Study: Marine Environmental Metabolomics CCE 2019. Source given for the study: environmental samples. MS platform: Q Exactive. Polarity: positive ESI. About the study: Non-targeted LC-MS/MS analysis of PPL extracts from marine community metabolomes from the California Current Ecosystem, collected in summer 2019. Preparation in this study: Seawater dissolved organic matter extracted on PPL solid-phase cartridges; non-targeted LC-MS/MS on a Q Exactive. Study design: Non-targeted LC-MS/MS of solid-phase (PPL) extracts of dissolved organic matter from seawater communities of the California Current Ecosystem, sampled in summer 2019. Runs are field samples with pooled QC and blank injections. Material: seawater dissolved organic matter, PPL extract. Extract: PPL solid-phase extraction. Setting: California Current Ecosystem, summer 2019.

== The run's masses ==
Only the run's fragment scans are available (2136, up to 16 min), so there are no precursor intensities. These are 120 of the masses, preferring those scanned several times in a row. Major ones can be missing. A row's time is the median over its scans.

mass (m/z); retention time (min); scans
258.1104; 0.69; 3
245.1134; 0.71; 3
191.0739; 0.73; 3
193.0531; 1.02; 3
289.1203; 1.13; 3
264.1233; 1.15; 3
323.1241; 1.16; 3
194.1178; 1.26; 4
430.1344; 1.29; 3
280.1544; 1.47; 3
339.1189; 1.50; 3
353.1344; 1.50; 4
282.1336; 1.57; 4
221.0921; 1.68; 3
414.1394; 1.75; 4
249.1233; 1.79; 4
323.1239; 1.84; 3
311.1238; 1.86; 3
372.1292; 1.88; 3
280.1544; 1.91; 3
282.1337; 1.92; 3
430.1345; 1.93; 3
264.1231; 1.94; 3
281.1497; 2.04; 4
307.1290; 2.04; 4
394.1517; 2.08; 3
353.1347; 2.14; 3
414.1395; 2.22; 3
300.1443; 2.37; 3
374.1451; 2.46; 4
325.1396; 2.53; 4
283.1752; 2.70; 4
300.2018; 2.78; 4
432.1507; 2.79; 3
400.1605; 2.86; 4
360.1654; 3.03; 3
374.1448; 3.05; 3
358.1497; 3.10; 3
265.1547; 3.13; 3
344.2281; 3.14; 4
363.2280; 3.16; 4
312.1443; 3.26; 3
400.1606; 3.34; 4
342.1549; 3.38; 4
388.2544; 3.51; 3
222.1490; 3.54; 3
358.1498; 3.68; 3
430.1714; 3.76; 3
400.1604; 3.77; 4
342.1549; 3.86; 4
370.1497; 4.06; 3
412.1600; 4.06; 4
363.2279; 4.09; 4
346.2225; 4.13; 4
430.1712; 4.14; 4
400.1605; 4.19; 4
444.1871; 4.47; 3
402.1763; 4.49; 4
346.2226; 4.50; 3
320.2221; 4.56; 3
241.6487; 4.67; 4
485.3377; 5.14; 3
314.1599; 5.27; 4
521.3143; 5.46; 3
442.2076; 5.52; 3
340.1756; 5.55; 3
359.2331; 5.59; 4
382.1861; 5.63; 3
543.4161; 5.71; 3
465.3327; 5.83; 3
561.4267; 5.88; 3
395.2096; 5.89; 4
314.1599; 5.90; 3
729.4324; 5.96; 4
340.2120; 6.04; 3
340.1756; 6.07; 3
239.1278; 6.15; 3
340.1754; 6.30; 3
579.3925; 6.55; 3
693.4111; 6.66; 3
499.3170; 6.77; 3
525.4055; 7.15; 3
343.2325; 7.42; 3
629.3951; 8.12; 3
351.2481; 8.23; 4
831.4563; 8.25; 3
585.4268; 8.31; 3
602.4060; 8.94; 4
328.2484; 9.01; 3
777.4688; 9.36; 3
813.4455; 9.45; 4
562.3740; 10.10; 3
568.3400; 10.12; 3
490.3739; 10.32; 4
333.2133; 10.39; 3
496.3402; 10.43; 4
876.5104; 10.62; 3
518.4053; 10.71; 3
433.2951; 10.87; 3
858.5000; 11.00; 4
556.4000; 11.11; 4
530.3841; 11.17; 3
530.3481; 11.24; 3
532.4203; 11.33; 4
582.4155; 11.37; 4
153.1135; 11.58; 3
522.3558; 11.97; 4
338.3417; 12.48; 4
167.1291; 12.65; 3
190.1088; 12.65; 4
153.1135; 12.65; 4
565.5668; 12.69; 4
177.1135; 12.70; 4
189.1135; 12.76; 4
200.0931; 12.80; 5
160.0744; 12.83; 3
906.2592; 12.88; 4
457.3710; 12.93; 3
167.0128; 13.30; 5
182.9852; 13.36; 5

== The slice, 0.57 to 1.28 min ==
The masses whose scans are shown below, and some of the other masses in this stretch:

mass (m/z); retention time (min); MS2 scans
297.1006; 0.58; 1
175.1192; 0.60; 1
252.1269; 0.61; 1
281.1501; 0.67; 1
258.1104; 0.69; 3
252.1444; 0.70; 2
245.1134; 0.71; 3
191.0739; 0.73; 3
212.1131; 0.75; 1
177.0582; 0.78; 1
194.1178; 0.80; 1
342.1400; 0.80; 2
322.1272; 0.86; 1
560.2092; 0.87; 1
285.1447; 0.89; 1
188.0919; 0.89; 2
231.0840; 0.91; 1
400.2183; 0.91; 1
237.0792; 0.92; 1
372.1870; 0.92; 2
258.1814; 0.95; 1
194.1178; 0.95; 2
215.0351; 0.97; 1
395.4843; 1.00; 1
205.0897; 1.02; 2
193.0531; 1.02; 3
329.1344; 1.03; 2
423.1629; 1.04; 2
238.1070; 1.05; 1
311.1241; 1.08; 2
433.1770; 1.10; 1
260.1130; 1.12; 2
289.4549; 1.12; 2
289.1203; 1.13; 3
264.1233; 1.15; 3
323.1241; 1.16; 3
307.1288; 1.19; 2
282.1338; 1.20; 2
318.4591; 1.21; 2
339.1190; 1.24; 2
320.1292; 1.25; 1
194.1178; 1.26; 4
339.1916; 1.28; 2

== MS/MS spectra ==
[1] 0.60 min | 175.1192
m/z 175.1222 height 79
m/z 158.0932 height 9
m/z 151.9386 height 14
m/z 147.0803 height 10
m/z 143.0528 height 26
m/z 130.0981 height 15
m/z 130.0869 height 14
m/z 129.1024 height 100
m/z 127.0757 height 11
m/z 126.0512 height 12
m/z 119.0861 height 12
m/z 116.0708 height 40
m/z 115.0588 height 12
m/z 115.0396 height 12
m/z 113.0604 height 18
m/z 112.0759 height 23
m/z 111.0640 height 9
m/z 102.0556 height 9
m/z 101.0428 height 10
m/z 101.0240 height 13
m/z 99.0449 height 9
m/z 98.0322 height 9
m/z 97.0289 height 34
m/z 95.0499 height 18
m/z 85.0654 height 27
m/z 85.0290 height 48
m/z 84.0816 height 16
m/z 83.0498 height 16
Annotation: Ion C6H15N4O2+, likely [M+H]+ of C6H14N4O2; structure open.

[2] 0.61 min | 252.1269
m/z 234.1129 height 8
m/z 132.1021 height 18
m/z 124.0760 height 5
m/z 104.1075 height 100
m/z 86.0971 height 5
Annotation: Small ions: 132.1021 C6H14NO2+, 104.1075 C5H14NO+, 86.0971 C5H12N+. Possible markers: 104.1075 (choline). Candidate ion formulas, none certain: C10H22NO4S+, score 0.25.

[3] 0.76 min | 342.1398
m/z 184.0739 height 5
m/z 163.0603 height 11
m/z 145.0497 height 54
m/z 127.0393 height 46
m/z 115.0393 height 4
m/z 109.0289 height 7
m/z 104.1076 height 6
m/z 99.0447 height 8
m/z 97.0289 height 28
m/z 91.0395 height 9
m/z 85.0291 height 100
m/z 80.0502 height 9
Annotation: Ion C12H24NO10+, likely [M+NH4]+ of C12H20O10; structure open.
Chance of each structure for C12H20O10 [M+NH4]+: bis-fructose 2',1:2,1'-dianhydride, OCC1OC2(COC3(CO2)OC(CO)C(O)C3O)C(O)C1O, p=0.11; OCC1OC(O)C(O)C(O)C1OC1OC2COC(C2O)C1O, p=0.10; OCC1OC2OCC3(OCC(O)C(O)C3O)OC2C(O)C1O, p=0.10; OCC1OC2OC3C(OC(CO)C(O)C3O)OC2C(O)C1O, p=0.10; OCC1OC2OCC3(OC(CO)C(O)C3O)OC2C(O)C1O, p=0.09; not listed, p=0.50
Peak formulas, by exact mass: 163.0603 C6H11O5+ (loss of C6H13NO5); 145.0497 C6H9O4+ (loss of C6H15NO6); 127.0393 C6H7O3+; 115.0393 C5H7O3+; 109.0289 C6H5O2+; 99.0447 C5H7O2+; 97.0289 C5H5O2+; 91.0395 C3H7O3+; 85.0291 C4H5O2+

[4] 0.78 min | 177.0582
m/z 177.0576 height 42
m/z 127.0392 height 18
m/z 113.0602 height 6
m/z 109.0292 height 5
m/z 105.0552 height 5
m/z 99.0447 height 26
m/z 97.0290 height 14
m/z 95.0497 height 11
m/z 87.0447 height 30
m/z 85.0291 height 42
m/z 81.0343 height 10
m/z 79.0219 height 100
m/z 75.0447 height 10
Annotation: Best ion formula, uncertain: C7H13O3S+.
Peak formulas, by exact mass: 177.0576 C7H13O3S+ precursor; 127.0392 C6H7O3+; 113.0602 C6H9O2+ (loss of CH4OS); 109.0292 C6H5O2+; 105.0552 C4H9O3+ (loss of C3H4S); 99.0447 C5H7O2+ (loss of C2H6OS); 97.0290 C5H5O2+; 95.0497 C6H7O+; 87.0447 C4H7O2+ (loss of C3H6OS); 85.0291 C4H5O2+ (loss of C3H8OS); 81.0343 C5H5O+; 79.0219 C2H7OS+ (loss of C5H6O2); 75.0447 C3H7O2+ (loss of C4H6OS)

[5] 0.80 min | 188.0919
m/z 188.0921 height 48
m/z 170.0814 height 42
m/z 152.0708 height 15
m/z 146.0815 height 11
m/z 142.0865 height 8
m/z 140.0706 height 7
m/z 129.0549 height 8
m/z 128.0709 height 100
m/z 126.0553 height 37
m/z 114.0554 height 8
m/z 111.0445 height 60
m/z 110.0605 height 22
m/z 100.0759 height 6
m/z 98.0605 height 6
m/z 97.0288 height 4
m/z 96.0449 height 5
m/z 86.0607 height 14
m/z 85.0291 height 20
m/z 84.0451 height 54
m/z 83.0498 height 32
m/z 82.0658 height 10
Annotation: Composition C8H14NO4+; not identified further. Class: Organooxygen compounds.
Peak formulas, by exact mass: 188.0921 C8H14NO4+ precursor; 170.0814 C8H12NO3+ (loss of H2O); 152.0708 C8H10NO2+ (loss of 2 H2O); 146.0815 C6H12NO3+ (loss of C2H2O); 142.0865 C7H12NO2+ (loss of CH2O2); 140.0706 C7H10NO2+ (loss of CH4O2); 129.0549 C6H9O3+ (loss of C2H5NO); 128.0709 C6H10NO2+ (loss of C2H4O2); 126.0553 C6H8NO2+ (loss of C2H6O2); 114.0554 C5H8NO2+ (loss of C3H6O2); 111.0445 C6H7O2+ (loss of C2H7NO2); 110.0605 C6H8NO+ (loss of C2H6O3); 100.0759 C5H10NO+ (loss of C3H4O3); 98.0605 C5H8NO+ (loss of C3H6O3); 97.0288 C5H5O2+ (loss of C3H9NO2); 96.0449 C5H6NO+ (loss of C3H8O3); 86.0607 C4H8NO+ (loss of C4H6O3); 85.0291 C4H5O2+ (loss of C4H9NO2); 84.0451 C4H6NO+ (loss of C4H8O3); 83.0498 C5H7O+ (loss of C3H7NO3); 82.0658 C5H8N+ (loss of C3H6O4)

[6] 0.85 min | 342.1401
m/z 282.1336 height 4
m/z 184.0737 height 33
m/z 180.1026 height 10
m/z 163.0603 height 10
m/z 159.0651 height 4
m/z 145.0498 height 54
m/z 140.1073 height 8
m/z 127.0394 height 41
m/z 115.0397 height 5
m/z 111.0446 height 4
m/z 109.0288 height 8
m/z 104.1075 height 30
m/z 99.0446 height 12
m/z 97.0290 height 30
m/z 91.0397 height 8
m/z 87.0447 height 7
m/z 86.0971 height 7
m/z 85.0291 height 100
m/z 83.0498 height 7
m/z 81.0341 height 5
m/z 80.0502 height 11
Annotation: Small ions: 140.1073 C8H14NO+, 127.0394 C6H7O3+, 109.0288 C6H5O2+, 104.1075 C5H14NO+, 99.0446 C5H7O2+, 97.0290 C5H5O2+, 91.0397 C3H7O3+, 87.0447 C4H7O2+, 86.0971 C5H12N+, 85.0291 C4H5O2+, 83.0498 C5H7O+, 81.0341 C5H5O+, 80.0502 C5H6N+. Possible markers: 104.1075 (choline).

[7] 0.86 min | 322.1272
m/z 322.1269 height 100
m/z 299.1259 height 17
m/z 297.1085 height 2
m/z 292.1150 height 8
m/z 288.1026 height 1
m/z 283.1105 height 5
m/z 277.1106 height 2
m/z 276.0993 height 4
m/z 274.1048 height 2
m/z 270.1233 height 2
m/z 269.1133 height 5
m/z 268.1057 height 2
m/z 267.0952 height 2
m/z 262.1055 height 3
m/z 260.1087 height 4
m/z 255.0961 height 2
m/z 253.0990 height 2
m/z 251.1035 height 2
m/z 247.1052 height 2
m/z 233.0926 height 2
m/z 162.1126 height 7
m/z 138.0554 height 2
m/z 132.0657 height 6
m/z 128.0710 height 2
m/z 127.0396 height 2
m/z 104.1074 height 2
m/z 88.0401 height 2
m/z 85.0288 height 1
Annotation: Small ions: 138.0554 C7H8NO2+, 132.0657 C5H10NO3+, 128.0710 C6H10NO2+, 127.0396 C6H7O3+, 104.1074 C5H14NO+, 88.0401 C3H6NO2+, 85.0288 C4H5O2+.

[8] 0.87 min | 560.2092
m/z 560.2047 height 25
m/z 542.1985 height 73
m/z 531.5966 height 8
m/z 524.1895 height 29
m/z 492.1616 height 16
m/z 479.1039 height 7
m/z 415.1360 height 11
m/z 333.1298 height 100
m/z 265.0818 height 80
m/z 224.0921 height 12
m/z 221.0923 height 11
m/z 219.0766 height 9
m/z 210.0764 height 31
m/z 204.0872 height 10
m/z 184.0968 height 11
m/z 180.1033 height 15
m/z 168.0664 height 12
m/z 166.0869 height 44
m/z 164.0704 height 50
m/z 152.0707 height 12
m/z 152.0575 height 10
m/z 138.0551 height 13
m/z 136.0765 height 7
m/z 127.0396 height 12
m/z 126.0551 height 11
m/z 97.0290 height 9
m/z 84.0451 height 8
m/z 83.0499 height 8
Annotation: Losses from the precursor: 2 H2O to 524.1895. Small ions: 168.0664 C8H10NO3+, 166.0869 C9H12NO2+, 152.0707 C8H10NO2+, 138.0551 C7H8NO2+, 136.0765 C8H10NO+, 127.0396 C6H7O3+, 126.0551 C6H8NO2+, 97.0290 C5H5O2+, 84.0451 C4H6NO+, 83.0499 C5H7O+.

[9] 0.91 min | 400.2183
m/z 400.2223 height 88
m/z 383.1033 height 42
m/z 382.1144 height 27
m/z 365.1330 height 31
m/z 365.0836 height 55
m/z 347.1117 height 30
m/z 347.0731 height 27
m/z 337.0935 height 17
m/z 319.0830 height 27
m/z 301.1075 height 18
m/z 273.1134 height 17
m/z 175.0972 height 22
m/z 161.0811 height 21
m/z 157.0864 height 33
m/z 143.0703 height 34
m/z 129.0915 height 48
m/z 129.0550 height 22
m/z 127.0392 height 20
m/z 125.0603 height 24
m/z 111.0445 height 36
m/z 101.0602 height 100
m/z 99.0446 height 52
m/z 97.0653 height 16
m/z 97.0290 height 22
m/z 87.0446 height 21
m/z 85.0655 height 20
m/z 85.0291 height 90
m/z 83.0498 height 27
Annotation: Small ions: 157.0864 C8H13O3+, 143.0703 C7H11O3+, 129.0915 C7H13O2+, 129.0550 C6H9O3+, 127.0392 C6H7O3+, 125.0603 C7H9O2+, 111.0445 C6H7O2+, 101.0602 C5H9O2+, 99.0446 C5H7O2+, 97.0653 C6H9O+, 97.0290 C5H5O2+, 87.0446 C4H7O2+, 85.0655 C5H9O+, 85.0291 C4H5O2+, 83.0498 C5H7O+.

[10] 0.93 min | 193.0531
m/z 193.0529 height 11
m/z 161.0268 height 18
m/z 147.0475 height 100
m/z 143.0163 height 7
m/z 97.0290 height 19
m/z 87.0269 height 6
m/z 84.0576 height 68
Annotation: Ion C7H13O4S+, likely [M+H]+ of C7H12O4S; structure open.
Peak formulas, by exact mass: 193.0529 C7H13O4S+ precursor; 161.0268 C6H9O3S+ (loss of CH4O); 147.0475 C6H11O2S+ (loss of CH2O2); 143.0163 C6H7O2S+; 97.0290 C5H5O2+; 87.0269 C4H7S+ (loss of C3H6O4)

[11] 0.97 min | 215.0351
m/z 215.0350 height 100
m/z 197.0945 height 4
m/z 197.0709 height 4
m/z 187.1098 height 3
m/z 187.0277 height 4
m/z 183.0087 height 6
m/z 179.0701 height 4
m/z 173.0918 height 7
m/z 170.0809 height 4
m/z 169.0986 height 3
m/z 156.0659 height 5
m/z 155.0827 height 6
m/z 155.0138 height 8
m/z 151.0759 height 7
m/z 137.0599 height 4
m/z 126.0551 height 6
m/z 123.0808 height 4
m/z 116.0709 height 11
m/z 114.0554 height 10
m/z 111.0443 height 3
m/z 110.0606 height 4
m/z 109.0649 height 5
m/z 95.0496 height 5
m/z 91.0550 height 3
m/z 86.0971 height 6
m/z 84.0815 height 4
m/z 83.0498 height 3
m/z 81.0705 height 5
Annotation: Appears at about the same time as scan 10, and the two masses fit one molecule, C7H12O4S, as [M+H]+ there and [M+Na]+ here. From this scan alone: Losses from the precursor: CH4O to 183.0087, C2H4O2 to 155.0138. Small ions: 126.0551 C6H8NO2+, 110.0606 C6H8NO+.

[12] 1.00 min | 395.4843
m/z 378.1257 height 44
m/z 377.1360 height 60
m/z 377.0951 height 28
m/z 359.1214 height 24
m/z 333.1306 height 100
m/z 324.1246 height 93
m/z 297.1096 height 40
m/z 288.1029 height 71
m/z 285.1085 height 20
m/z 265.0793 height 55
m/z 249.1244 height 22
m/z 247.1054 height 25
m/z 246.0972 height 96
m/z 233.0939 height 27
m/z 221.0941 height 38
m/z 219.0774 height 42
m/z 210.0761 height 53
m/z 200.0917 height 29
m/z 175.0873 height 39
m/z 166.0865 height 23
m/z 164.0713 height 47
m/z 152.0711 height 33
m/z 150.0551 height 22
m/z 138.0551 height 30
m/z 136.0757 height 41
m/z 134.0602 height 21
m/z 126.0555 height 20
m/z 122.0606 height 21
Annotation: Small ions: 152.0711 C8H10NO2+, 150.0551 C8H8NO2+, 138.0551 C7H8NO2+, 126.0555 C6H8NO2+, 122.0606 C7H8NO+.

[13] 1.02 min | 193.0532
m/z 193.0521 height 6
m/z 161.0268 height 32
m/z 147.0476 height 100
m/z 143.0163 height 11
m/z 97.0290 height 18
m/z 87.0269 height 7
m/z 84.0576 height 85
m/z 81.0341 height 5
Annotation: Ion C7H13O4S+, likely [M+H]+ of C7H12O4S; structure open.
Peak formulas, by exact mass: 193.0521 C7H13O4S+ precursor; 161.0268 C6H9O3S+ (loss of CH4O); 147.0476 C6H11O2S+ (loss of CH2O2); 143.0163 C6H7O2S+; 97.0290 C5H5O2+; 87.0269 C4H7S+ (loss of C3H6O4); 81.0341 C5H5O+

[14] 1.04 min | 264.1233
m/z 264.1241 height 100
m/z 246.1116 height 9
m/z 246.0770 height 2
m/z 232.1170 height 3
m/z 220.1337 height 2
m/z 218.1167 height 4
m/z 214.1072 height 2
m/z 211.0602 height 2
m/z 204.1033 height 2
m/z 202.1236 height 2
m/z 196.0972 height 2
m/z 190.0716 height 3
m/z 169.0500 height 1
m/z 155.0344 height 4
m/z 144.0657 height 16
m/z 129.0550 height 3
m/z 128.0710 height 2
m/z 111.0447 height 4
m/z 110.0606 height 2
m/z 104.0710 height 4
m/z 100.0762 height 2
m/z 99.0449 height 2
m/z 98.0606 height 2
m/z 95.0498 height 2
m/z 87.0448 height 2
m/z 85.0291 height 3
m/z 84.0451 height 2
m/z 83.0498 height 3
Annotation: Composition C14H18NO4+; not identified further.
Peak formulas, by exact mass: 264.1241 C14H18NO4+ precursor; 220.1337 C13H18NO2+ (loss of CO2); 214.1072 C10H16NO4+ (loss of C4H2); 204.1033 C12H14NO2+ (loss of C2H4O2); 202.1236 C13H16NO+ (loss of CH2O3); 196.0972 C10H14NO3+ (loss of C4H4O); 169.0500 C8H9O4+ (loss of C6H9N); 155.0344 C7H7O4+ (loss of C7H11N); 144.0657 C6H10NO3+ (loss of C8H8O); 129.0550 C6H9O3+ (loss of C8H9NO); 128.0710 C6H10NO2+ (loss of C8H8O2); 111.0447 C6H7O2+ (loss of C8H11NO2); 110.0606 C6H8NO+ (loss of C8H10O3); 104.0710 C4H10NO2+ (loss of C10H8O2); 100.0762 C5H10NO+ (loss of C9H8O3); 99.0449 C5H7O2+ (loss of C9H11NO2); 98.0606 C5H8NO+ (loss of C9H10O3); 95.0498 C6H7O+ (loss of C8H11NO3); 87.0448 C4H7O2+ (loss of C10H11NO2); 85.0291 C4H5O2+ (loss of C10H13NO2); 84.0451 C4H6NO+ (loss of C10H12O3); 83.0498 C5H7O+ (loss of C9H11NO3)

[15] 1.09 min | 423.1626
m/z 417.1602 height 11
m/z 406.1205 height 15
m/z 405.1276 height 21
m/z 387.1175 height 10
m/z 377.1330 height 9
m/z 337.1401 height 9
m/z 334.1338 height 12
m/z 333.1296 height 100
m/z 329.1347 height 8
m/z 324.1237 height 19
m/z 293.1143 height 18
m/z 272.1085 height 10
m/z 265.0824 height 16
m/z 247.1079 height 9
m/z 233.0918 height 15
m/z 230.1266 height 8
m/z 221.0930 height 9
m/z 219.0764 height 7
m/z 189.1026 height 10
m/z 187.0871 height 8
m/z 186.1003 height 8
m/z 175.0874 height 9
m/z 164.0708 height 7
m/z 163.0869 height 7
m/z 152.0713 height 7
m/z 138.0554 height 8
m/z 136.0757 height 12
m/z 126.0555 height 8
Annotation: Small ions: 152.0713 C8H10NO2+, 138.0554 C7H8NO2+, 126.0555 C6H8NO2+.

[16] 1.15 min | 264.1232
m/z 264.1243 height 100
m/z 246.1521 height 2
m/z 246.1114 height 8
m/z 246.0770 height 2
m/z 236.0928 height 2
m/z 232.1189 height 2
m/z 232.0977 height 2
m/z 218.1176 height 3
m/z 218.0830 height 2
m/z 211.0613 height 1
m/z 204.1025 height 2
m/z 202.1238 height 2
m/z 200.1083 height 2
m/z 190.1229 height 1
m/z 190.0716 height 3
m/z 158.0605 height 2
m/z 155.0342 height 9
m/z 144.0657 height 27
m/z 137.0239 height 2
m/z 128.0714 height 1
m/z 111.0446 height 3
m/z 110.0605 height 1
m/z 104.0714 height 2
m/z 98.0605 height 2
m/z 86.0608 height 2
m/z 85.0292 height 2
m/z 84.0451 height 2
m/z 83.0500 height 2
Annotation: Composition C14H18NO4+; not identified further.
Peak formulas, by exact mass: 264.1243 C14H18NO4+ precursor; 236.0928 C12H14NO4+ (loss of C2H4); 232.0977 C13H14NO3+ (loss of CH4O); 218.1176 C13H16NO2+ (loss of CH2O2); 204.1025 C12H14NO2+ (loss of C2H4O2); 202.1238 C13H16NO+ (loss of CH2O3); 200.1083 C13H14NO+ (loss of CH2O2 + H2O); 190.1229 C12H16NO+ (loss of C2H2O3); 158.0605 C10H8NO+ (loss of C4H10O3); 155.0342 C7H7O4+ (loss of C7H11N); 144.0657 C6H10NO3+ (loss of C8H8O); 137.0239 C7H5O3+ (loss of C7H13NO); 128.0714 C6H10NO2+ (loss of C8H8O2); 111.0446 C6H7O2+ (loss of C8H11NO2); 110.0605 C6H8NO+ (loss of C8H10O3); 104.0714 C4H10NO2+ (loss of C10H8O2); 98.0605 C5H8NO+ (loss of C9H10O3); 86.0608 C4H8NO+ (loss of C10H10O3); 85.0292 C4H5O2+ (loss of C10H13NO2); 84.0451 C4H6NO+ (loss of C10H12O3); 83.0500 C5H7O+ (loss of C9H11NO3)

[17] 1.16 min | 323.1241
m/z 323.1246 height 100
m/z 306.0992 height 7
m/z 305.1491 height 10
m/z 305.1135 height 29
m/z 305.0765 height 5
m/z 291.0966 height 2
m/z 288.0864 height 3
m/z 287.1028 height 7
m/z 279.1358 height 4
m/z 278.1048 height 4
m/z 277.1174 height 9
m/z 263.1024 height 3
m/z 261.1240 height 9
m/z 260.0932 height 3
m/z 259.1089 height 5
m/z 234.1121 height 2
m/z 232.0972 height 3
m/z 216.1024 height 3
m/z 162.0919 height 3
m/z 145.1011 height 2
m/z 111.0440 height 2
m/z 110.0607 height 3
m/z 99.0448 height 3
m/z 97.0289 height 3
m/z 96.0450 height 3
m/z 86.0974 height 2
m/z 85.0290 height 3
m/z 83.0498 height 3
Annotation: Composition C15H19N2O6+; not identified further.
Peak formulas, by exact mass: 323.1246 C15H19N2O6+ precursor; 306.0992 C15H16NO6+ (loss of NH3); 305.1135 C15H17N2O5+ (loss of H2O); 287.1028 C15H15N2O4+ (loss of 2 H2O); 279.1358 C14H19N2O4+ (loss of CO2); 261.1240 C14H17N2O3+ (loss of CH2O3); 260.0932 C14H14NO4+ (loss of CH5NO2); 259.1089 C14H15N2O3+ (loss of CH2O2 + H2O); 232.0972 C13H14NO3+ (loss of C2H5NO3); 216.1024 C13H14NO2+ (loss of C2H5NO4); 162.0919 C10H12NO+ (loss of C5H7NO5); 111.0440 C6H7O2+; 110.0607 C6H8NO+; 99.0448 C5H7O2+; 97.0289 C5H5O2+; 96.0450 C5H6NO+; 86.0974 C5H12N+; 85.0290 C4H5O2+; 83.0498 C5H7O+

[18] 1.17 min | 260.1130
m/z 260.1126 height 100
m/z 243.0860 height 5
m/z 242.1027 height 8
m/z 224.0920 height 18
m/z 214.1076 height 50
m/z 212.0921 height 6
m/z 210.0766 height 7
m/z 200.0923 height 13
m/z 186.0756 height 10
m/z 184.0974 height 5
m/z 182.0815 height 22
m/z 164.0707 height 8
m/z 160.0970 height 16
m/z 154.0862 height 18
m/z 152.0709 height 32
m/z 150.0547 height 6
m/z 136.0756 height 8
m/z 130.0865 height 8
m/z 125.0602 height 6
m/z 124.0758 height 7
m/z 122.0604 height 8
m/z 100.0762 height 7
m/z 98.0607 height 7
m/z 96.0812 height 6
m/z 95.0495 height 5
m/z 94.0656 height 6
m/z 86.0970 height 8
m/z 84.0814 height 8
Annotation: Ion C11H18NO6+, likely [M+H]+ of C11H17NO6; structure open. Class: Carboxylic acids and derivatives.
Peak formulas, by exact mass: 260.1126 C11H18NO6+ precursor; 242.1027 C11H16NO5+ (loss of H2O); 224.0920 C11H14NO4+ (loss of 2 H2O); 214.1076 C10H16NO4+ (loss of CH2O2); 212.0921 C10H14NO4+ (loss of CH4O2); 210.0766 C10H12NO4+; 200.0923 C9H14NO4+ (loss of C2H4O2); 184.0974 C9H14NO3+ (loss of C2H4O3); 182.0815 C9H12NO3+ (loss of C2H6O3); 164.0707 C9H10NO2+; 160.0970 C7H14NO3+ (loss of C4H4O3); 154.0862 C8H12NO2+ (loss of C3H6O4); 152.0709 C8H10NO2+ (loss of C3H8O4); 150.0547 C8H8NO2+; 136.0756 C8H10NO+ (loss of C3H8O5); 130.0865 C6H12NO2+ (loss of C5H6O4); 125.0602 C7H9O2+ (loss of C4H9NO4); 124.0758 C7H10NO+ (loss of C4H8O5); 122.0604 C7H8NO+ (loss of C4H10O5); 100.0762 C5H10NO+ (loss of C6H8O5); 98.0607 C5H8NO+ (loss of C6H10O5); 96.0812 C6H10N+ (loss of C5H8O6); 95.0495 C6H7O+ (loss of C5H11NO5); 94.0656 C6H8N+ (loss of C5H10O6); 86.0970 C5H12N+ (loss of C6H6O6); 84.0814 C5H10N+ (loss of C6H8O6)

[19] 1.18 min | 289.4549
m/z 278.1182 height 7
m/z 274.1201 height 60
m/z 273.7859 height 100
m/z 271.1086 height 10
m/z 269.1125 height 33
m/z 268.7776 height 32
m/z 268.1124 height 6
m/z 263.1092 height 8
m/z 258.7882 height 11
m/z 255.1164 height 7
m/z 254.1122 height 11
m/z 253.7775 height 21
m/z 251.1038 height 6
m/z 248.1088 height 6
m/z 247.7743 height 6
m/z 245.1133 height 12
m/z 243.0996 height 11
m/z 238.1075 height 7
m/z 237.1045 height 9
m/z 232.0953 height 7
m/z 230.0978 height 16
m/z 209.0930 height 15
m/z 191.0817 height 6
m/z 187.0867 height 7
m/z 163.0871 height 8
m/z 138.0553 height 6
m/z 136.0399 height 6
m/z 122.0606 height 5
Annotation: Unassigned.

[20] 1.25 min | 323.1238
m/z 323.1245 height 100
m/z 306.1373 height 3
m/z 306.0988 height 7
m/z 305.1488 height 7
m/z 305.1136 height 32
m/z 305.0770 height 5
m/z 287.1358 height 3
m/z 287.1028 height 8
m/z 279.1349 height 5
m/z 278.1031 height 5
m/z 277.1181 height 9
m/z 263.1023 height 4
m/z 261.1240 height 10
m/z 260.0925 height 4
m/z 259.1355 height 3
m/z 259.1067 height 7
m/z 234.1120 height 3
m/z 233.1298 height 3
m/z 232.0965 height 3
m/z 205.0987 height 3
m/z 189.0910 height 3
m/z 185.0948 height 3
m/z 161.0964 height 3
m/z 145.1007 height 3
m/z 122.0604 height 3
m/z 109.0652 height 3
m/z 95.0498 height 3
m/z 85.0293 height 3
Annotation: Composition C15H19N2O6+; not identified further.
Peak formulas, by exact mass: 323.1245 C15H19N2O6+ precursor; 306.0988 C15H16NO6+ (loss of NH3); 305.1136 C15H17N2O5+ (loss of H2O); 287.1028 C15H15N2O4+ (loss of 2 H2O); 279.1349 C14H19N2O4+ (loss of CO2); 278.1031 C14H16NO5+ (loss of CH3NO); 261.1240 C14H17N2O3+ (loss of CH2O3); 260.0925 C14H14NO4+ (loss of CH5NO2); 259.1067 C11H17NO6+•; 233.1298 C13H17N2O2+ (loss of C2H2O4); 205.0987 C11H13N2O2+ (loss of C4H6O4); 189.0910 C12H13O2+ (loss of C3H6N2O4); 161.0964 C11H13O+ (loss of C4H6N2O5); 122.0604 C7H8NO+; 109.0652 C7H9O+; 95.0498 C6H7O+; 85.0293 C4H5O2+

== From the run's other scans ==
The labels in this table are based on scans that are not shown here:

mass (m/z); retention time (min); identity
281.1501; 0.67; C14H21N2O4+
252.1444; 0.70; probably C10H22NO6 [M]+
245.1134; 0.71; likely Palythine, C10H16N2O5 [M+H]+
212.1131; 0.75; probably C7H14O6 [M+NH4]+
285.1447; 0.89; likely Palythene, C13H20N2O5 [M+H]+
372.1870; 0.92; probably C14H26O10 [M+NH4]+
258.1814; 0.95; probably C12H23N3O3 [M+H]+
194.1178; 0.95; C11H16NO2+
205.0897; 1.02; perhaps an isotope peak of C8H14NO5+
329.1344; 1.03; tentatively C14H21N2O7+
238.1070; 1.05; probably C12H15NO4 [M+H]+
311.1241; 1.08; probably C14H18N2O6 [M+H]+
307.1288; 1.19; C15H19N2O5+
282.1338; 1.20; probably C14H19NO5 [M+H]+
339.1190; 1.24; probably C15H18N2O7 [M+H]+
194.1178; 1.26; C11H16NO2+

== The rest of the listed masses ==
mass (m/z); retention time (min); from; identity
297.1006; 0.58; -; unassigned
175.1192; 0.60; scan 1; probably C6H14N4O2 [M+H]+
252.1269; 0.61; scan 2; unassigned
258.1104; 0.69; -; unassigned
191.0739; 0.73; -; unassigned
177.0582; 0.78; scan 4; tentatively C7H13O3S+
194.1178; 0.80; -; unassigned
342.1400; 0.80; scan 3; probably C12H20O10 [M+NH4]+
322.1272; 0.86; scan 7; unassigned
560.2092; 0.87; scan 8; unassigned
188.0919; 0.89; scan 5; C8H14NO4+
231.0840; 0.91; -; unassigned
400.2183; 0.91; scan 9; unassigned
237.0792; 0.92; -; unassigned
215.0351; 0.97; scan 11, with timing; probably [M+Na]+ of the molecule that gives 193.0531 (C7H12O4S)
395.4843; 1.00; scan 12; unassigned
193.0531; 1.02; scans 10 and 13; probably C7H12O4S [M+H]+
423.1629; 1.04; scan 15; unassigned
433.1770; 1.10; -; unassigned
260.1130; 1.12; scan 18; probably C11H17NO6 [M+H]+
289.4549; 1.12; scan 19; unassigned
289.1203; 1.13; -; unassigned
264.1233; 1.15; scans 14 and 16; C14H18NO4+
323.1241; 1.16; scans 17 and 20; C15H19N2O6+
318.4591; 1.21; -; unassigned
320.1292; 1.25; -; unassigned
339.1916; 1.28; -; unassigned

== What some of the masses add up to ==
- At 1.02 min, 2 masses probably come from one molecule, C7H12O4S: 193.0531 [M+H]+ and 215.0351 [M+Na]+.